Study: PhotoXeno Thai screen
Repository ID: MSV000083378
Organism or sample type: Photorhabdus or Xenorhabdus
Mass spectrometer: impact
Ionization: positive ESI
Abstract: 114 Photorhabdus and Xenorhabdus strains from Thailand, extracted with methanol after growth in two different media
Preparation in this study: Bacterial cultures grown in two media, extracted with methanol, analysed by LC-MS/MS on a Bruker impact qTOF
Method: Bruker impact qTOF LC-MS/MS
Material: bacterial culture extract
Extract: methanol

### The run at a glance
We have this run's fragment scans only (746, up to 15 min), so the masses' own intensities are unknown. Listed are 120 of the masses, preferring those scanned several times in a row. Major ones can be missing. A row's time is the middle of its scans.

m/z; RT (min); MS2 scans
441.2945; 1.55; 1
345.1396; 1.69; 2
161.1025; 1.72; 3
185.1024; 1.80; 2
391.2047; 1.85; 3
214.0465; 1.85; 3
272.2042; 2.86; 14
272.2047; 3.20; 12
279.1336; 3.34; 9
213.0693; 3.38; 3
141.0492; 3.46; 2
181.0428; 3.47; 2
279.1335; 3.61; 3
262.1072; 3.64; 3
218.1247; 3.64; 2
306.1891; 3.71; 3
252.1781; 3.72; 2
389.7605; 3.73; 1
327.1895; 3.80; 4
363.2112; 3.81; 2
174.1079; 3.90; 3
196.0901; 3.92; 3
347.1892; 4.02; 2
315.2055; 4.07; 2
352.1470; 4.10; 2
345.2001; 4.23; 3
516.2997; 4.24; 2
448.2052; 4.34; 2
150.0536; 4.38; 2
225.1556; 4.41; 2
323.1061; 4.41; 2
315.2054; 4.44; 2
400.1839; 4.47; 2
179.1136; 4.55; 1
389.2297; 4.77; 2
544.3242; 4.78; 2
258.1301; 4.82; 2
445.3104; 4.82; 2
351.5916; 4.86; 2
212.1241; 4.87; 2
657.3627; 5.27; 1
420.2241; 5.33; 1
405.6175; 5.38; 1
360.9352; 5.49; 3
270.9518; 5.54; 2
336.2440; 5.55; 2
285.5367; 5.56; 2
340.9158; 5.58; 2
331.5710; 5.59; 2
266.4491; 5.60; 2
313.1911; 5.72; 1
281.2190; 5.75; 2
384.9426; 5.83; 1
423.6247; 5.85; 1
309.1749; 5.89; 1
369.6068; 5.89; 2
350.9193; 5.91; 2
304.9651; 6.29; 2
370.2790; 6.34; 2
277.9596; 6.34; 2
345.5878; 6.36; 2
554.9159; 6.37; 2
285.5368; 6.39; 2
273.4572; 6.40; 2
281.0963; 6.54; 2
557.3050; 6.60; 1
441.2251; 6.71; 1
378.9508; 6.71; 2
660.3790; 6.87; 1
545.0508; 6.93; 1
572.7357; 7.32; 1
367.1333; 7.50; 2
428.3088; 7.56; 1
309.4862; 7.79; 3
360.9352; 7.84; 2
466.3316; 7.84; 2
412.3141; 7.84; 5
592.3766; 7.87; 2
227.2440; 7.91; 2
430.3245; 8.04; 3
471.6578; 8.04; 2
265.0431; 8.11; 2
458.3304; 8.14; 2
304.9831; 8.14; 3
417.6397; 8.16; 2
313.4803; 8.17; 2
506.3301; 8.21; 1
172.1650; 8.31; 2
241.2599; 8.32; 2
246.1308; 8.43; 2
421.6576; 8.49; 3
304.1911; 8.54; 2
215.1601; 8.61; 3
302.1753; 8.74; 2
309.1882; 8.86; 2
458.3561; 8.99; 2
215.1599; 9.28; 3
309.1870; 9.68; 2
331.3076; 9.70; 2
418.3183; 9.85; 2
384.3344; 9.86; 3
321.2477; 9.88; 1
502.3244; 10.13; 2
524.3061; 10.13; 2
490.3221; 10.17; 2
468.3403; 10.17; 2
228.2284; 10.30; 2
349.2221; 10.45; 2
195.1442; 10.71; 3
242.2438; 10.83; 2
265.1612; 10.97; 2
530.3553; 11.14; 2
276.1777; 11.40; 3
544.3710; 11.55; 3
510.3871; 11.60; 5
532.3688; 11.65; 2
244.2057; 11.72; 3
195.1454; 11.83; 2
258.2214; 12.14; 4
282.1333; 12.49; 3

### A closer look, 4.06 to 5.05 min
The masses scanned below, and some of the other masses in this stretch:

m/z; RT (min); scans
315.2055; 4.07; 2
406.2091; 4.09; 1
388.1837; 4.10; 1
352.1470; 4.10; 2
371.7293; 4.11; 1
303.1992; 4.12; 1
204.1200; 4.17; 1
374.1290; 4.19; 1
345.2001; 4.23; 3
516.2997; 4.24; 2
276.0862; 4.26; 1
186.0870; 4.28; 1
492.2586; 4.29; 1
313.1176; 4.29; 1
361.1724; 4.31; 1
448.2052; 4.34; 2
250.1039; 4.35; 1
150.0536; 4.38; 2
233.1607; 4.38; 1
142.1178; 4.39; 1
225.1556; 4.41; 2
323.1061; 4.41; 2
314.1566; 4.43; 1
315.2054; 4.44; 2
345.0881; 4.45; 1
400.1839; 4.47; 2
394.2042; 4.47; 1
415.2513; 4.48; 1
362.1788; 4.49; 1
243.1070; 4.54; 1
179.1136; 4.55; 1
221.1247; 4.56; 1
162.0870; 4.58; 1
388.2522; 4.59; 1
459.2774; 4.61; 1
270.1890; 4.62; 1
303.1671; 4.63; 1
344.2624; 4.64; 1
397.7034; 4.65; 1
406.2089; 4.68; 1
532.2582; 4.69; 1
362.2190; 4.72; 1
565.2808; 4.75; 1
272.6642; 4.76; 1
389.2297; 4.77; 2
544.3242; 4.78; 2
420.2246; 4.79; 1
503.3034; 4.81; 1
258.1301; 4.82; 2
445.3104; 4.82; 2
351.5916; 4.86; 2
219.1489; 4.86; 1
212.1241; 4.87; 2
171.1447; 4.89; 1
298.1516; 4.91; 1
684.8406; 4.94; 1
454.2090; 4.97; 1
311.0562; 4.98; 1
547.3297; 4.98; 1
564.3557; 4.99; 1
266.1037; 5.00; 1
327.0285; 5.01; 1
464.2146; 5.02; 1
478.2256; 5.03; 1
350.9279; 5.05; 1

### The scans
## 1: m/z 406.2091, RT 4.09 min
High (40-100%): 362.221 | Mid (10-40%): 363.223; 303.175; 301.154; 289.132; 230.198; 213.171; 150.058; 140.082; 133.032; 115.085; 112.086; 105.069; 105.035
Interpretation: Neutral losses: CO2 to 362.221. Small ions: 115.085 C5H11N2O+.

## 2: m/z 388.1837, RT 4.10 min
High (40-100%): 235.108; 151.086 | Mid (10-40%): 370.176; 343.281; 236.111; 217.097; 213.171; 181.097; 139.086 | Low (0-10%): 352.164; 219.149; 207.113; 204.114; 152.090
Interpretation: Neutral losses: H2O to 370.176. Candidate ion formulas, none certain: C20H26N3O5+, score 0.65; C18H31NO6P+, score 0.33. Top candidate: [M+H]+ of C20H25N3O5. Under C20H26N3O5+: fragment formulas: 370.176 C20H24N3O4+, 352.164 C20H22N3O3+, 219.149 C13H19N2O+, 207.113 C11H15N2O2+, 181.097 C9H13N2O2+, 151.086 C8H11N2O+, 139.086 C7H11N2O+.

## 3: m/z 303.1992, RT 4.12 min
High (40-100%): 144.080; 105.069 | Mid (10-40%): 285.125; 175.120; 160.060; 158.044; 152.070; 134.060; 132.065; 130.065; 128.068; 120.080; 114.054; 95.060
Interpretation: Small ions: 95.060 C5H7N2+. Candidate ion formulas, none certain: C13H27N4O4+, score 0.10.

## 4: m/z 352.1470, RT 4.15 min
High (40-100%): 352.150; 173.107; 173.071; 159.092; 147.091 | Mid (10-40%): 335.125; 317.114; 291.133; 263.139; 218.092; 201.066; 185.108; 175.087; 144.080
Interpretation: Tentatively Cc1cc2nc(C(N)=O)c(=O)n(CC(O)C(O)C(O)CO)c2cc1C (C16H21N3O6, [M+H]+). (p = 0.60).
Peaks: 147.091: C9H11N2+ | 159.092: C10H11N2+ (loss of C6H11NO6) | 173.071: C10H9N2O+ (loss of C6H13NO5) | 173.107: C11H13N2+ (loss of C5H9NO6) | 175.087: C10H11N2O+ (loss of C6H11NO5) | 185.108: C12H13N2+ (loss of C4H9NO6) | 201.066: C11H9N2O2+ (loss of C5H13NO4) | 218.092: C11H12N3O2+ (loss of C5H10O4) | 263.139: C14H19N2O3+ (loss of C2H3NO3) | 291.133: C15H19N2O4+ (loss of CH3NO2) | 317.114: C16H17N2O5+ (loss of H2O + NH3) | 335.125: C16H19N2O6+ (loss of NH3) | 352.150: precursor
Possible structures for C16H21N3O6 [M+H]+ (probability): Cc1cc2nc(C(N)=O)c(=O)n(CC(O)C(O)C(O)CO)c2cc1C, p=0.60 | Cc1ccc2nc(C(N)=O)c(=O)n(CC(O)C(O)C(O)CO)c2c1C, p=0.08 | something else, p=0.32

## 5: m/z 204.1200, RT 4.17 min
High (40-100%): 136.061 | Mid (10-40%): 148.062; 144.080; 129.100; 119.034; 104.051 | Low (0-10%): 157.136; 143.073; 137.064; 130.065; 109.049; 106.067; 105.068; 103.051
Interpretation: Candidate ion formulas, none certain: C9H18NO4+, score 0.24.

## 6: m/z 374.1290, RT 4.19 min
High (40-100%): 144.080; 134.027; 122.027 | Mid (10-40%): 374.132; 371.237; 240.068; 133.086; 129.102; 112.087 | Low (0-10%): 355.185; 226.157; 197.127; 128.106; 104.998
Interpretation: Appears at about the same time as scan 4, and together they fit one molecule, C16H21N3O6, as [M+H]+ there and [M+Na]+ here. The ion is then C16H21N3NaO6+.

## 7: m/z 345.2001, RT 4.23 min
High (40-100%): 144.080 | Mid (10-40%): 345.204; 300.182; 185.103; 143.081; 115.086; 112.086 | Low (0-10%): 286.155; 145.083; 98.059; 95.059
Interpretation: Neutral losses: CH3NO to 300.182. Small ions: 115.086 C5H11N2O+.

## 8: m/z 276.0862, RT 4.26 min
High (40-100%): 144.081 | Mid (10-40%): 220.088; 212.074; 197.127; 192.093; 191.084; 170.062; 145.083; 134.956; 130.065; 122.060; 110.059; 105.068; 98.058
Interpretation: Unassigned.

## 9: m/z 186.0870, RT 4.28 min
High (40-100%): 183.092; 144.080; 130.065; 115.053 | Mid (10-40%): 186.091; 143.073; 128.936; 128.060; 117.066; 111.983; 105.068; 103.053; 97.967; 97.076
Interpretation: Small ions: 97.076 C5H9N2+.

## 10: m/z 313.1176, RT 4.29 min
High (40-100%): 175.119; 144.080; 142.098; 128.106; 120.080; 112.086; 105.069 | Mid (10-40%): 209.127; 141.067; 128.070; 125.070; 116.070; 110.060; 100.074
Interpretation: Ion formula probably C14H21N2O4S+. This scan alone may not settle the call. (p = 0.71).
Peaks: 100.074: C5H10NO+ | 105.069: C8H9+ | 110.060: C6H8NO+ | 116.070: C5H10NO2+ (loss of C9H11NO2S) | 120.080: C8H10N+ (loss of C6H11NO4S) | 125.070: C6H9N2O+ (loss of C8H12O3S) | 128.070: C6H10NO2+ (loss of C8H11NO2S) | 128.106: C7H14NO+ (loss of C7H7NO3S) | 141.067: C6H9N2O2+ (loss of C8H12O2S) | 209.127: C11H17N2O2+ (loss of C3H4O2S)

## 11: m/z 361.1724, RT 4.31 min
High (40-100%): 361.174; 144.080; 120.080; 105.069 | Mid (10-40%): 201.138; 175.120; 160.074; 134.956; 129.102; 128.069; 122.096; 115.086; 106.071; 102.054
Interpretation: Small ions: 115.086 C5H11N2O+, 102.054 C4H8NO2+. Candidate ion formulas, none certain: C19H25N2O5+, score 0.27.

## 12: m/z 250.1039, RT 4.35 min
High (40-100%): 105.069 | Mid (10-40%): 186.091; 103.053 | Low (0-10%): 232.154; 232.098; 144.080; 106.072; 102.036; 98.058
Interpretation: Candidate ion formulas, none certain: C13H16NO4+, score 0.27.

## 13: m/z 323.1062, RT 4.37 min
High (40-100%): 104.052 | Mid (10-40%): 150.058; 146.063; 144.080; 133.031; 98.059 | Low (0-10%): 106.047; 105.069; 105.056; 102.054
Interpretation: Likely CSCCC(NC(=O)C(CCSC)NC(C)=O)C(=O)O or a close isomer (C12H22N2O4S2, [M+H]+). (p = 0.74). Class: Carboxylic acids and derivatives.
Peaks: 98.059: C5H8NO+ | 102.054: C4H8NO2+ | 104.052: C4H10NS+ | 105.069: C8H9+ | 106.047: C3H8NO3+ | 133.031: C5H9O2S+ (loss of C7H14N2O2S) | 146.063: C6H12NOS+ (loss of C6H11NO3S) | 150.058: C5H12NO2S+ (loss of C7H11NO2S)

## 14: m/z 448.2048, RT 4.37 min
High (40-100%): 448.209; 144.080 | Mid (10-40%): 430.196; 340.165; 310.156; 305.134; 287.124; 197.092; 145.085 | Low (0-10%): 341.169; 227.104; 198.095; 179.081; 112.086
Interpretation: Neutral losses: H2O to 430.196. Candidate ion formulas, none certain: C22H30N3O7+, score 0.53. Top candidate: [M+H]+ of C22H29N3O7. Under C22H30N3O7+: assigned product ions: 430.196 C22H28N3O6+, 340.165 C19H22N3O3+, 197.092 C9H13N2O3+, 179.081 C9H11N2O2+, 112.086 C5H10N3+.

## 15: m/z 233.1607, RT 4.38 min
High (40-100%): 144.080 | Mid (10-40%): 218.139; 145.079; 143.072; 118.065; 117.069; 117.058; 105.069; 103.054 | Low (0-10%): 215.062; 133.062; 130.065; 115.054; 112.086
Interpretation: Candidate ion formulas, none certain: C14H21N2O+, score 0.17.

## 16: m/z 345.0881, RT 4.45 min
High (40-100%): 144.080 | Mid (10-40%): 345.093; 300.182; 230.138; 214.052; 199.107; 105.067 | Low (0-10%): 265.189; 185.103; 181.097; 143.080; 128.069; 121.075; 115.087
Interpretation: Appears at about the same time as scan 13, and together they fit one molecule, C12H22N2O4S2, as [M+H]+ there and [M+Na]+ here. Likely CSCCC(NC(=O)C(CCSC)NC(C)=O)C(=O)O or a close isomer (C12H22N2O4S2, [M+Na]+). (p = 0.72). Class: Carboxylic acids and derivatives. Another ion of the same compound would help confirm this.
Peaks: 115.087: C5H11N2O+ | 143.080: C6H11N2O2+ | 199.107: C9H15N2O3+ (loss of C3H7NaOS2) | 230.138: C11H20NO4+ (loss of CH2NNaS2) | 345.093: precursor

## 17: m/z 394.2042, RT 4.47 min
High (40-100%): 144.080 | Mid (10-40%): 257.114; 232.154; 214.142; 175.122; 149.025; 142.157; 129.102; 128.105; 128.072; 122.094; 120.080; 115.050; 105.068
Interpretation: Neutral losses: C6H10O5 to 232.154, C6H12O6 to 214.142. Small ions: 142.157 C9H20N+.

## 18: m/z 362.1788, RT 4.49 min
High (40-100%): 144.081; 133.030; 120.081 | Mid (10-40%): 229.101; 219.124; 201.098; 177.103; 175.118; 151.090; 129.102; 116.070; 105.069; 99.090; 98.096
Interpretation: Small ions: 116.070 C5H10NO2+, 99.090 C5H11N2+, 98.096 C6H12N+.

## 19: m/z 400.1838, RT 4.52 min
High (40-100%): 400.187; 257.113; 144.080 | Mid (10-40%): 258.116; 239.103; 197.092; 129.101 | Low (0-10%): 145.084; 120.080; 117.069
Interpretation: Ion formula probably C21H26N3O5+. Another ion of the same compound would help confirm this. (p = 0.67).
Peaks: 120.080: C8H10N+ | 197.092: C9H13N2O3+ | 400.187: precursor

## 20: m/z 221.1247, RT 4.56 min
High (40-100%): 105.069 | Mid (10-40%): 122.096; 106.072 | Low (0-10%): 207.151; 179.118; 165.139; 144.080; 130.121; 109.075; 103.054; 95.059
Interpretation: Small ions: 165.139 C10H17N2+. Candidate ion formulas, none certain: C12H17N2O2+, score 0.15.

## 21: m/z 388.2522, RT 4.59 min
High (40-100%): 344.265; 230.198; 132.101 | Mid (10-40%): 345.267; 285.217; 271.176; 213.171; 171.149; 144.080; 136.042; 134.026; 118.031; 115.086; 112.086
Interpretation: Neutral losses: CO2 to 344.265. Small ions: 115.086 C5H11N2O+.

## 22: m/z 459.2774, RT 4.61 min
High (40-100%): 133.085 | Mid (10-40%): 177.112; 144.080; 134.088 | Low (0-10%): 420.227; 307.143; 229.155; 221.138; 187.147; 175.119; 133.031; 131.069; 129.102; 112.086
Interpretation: Ion formula C20H43O11+; adduct and structure open. Another ion of the same compound would help confirm this. (p = 0.92).
Peaks: 131.069: C6H11O3+ | 133.085: C6H13O3+ | 177.112: C8H17O4+ | 221.138: C10H21O5+ | 229.155: C16H21O+

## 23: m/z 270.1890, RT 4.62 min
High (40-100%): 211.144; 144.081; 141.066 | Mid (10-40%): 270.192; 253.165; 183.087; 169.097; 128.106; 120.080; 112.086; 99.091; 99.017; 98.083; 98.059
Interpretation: Candidate ion formulas, none certain: C12H24N5O2+, score 0.54. Top candidate: [M+H]+ of C12H23N5O2. Under C12H24N5O2+: assigned product ions: 253.165 C12H21N4O2+, 211.144 C11H19N2O2+, 183.087 C7H11N4O2+, 169.097 C8H13N2O2+, 141.066 C6H9N2O2+, 128.106 C7H14NO+, 120.080 C8H10N+, 112.086 C5H10N3+, 99.091 C5H11N2+, 98.059 C5H8NO+.

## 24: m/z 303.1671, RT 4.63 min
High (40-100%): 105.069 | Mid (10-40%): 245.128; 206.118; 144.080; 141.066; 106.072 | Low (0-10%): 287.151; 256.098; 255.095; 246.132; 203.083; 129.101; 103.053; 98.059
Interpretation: Candidate ion formulas, none certain: C17H23N2O3+, score 0.50.

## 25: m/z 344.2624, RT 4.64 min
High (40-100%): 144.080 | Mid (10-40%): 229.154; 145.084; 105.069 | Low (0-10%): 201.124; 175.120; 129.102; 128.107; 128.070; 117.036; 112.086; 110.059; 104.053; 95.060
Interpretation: No annotation.

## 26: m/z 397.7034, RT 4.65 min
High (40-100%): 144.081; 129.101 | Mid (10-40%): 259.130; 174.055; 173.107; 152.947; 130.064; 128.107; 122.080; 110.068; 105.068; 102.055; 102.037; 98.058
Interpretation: Small ions: 122.080 C4H12NO3+, 102.055 C4H8NO2+.

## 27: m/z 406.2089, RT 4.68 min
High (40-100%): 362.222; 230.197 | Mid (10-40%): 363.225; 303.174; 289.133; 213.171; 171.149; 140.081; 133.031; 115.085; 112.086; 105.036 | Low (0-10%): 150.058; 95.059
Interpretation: Neutral losses: CO2 to 362.222. Small ions: 115.085 C5H11N2O+.

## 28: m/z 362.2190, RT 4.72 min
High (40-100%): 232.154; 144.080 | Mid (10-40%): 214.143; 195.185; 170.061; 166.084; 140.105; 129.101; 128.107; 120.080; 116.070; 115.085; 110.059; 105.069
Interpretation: Small ions: 116.070 C5H10NO2+, 115.085 C5H11N2O+.

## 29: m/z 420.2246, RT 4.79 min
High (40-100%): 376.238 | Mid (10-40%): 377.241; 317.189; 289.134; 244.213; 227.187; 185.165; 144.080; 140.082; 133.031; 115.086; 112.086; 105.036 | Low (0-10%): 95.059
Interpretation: Neutral losses: CO2 to 376.238. Small ions: 115.086 C5H11N2O+.

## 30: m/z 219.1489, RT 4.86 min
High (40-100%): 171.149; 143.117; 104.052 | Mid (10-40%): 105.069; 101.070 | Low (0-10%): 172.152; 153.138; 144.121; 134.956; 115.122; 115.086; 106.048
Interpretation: Small ions: 101.070 C4H9N2O+.

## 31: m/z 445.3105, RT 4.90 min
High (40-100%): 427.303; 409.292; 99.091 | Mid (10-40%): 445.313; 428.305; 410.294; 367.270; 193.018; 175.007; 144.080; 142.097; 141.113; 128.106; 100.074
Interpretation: Ion formula C20H41N6O5+; adduct and structure open. Another ion of the same compound would help confirm this. (p = 0.91).
Peaks: 99.091: C5H11N2+ | 100.074: C5H10NO+ | 128.106: C7H14NO+ | 141.113: C6H13N4+ | 142.097: C6H12N3O+ | 367.270: C19H35N4O3+ (loss of CH6N2O2) | 409.292: C20H37N6O3+ (loss of 2 H2O) | 427.303: C20H39N6O4+ (loss of H2O) | 445.313: precursor

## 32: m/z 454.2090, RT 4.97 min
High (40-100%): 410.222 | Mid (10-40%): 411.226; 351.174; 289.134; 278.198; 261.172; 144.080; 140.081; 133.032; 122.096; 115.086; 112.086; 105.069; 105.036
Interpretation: Neutral losses: CO2 to 410.222. Small ions: 115.086 C5H11N2O+.

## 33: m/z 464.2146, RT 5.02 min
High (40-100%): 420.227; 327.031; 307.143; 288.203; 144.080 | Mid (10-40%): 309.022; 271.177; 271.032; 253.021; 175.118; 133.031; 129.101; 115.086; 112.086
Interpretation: Neutral losses: CO2 to 420.227. Small ions: 115.086 C5H11N2O+.

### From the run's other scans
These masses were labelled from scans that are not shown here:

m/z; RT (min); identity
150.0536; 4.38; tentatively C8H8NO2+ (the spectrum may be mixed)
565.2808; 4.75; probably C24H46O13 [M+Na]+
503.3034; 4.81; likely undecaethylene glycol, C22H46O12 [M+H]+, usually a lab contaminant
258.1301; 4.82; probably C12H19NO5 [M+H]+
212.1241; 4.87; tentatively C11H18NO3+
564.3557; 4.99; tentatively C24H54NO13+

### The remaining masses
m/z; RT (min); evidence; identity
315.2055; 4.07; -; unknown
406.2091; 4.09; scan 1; unknown
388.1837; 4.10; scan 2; unknown
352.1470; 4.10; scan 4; tentatively Cc1cc2nc(C(N)=O)c(=O)n(CC(O)C(O)C(O)CO)c2cc1C, C16H21N3O6 [M+H]+
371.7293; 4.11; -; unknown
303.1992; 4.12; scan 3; unknown
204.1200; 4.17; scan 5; unknown
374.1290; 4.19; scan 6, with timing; probably [M+Na]+ of the molecule that gives 352.1470 (C16H21N3O6)
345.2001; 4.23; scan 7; unknown
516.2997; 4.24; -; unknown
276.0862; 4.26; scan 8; unknown
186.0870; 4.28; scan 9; unknown
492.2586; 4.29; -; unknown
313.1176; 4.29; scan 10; tentatively C14H21N2O4S+
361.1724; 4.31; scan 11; unknown
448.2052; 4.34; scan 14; unknown
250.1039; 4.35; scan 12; unknown
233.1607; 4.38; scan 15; unknown
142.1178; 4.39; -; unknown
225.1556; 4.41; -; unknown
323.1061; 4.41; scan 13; likely CSCCC(NC(=O)C(CCSC)NC(C)=O)C(=O)O or an isomer, C12H22N2O4S2 [M+H]+
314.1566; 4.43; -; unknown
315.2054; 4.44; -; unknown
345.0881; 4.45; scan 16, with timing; probably [M+Na]+ of the molecule that gives 323.1061 (likely CSCCC(NC(=O)C(CCSC)NC(C)=O)C(=O)O or an isomer)
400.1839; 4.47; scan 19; tentatively C21H26N3O5+
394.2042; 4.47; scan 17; unknown
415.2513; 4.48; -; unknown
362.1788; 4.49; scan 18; unknown
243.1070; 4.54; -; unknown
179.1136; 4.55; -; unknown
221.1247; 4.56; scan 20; unknown
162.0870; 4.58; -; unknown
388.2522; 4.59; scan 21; unknown
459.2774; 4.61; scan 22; probably C20H43O11+
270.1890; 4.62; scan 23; unknown
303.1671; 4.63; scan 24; unknown
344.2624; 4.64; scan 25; unknown
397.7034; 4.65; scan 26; unknown
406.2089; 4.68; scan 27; unknown
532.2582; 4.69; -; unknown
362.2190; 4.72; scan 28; unknown
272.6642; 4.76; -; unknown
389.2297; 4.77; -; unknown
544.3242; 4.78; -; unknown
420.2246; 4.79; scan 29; unknown
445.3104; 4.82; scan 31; probably C20H41N6O5+
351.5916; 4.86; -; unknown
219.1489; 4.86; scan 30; unknown
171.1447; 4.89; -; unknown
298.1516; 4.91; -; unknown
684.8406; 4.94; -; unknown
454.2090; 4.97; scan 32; unknown
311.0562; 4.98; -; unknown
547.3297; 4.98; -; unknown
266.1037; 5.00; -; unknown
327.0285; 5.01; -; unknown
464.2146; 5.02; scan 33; unknown
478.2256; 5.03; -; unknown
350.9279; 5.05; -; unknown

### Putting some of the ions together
- At 4.10 min, 2 masses probably come from one molecule, tentatively Cc1cc2nc(C(N)=O)c(=O)n(CC(O)C(O)C(O)CO)c2cc1C (C16H21N3O6): 352.1470 [M+H]+ and 374.1290 [M+Na]+.
- At 4.41 min, 2 masses probably come from one molecule, likely CSCCC(NC(=O)C(CCSC)NC(C)=O)C(=O)O or an isomer (C12H22N2O4S2): 323.1061 [M+H]+ and 345.0881 [M+Na]+.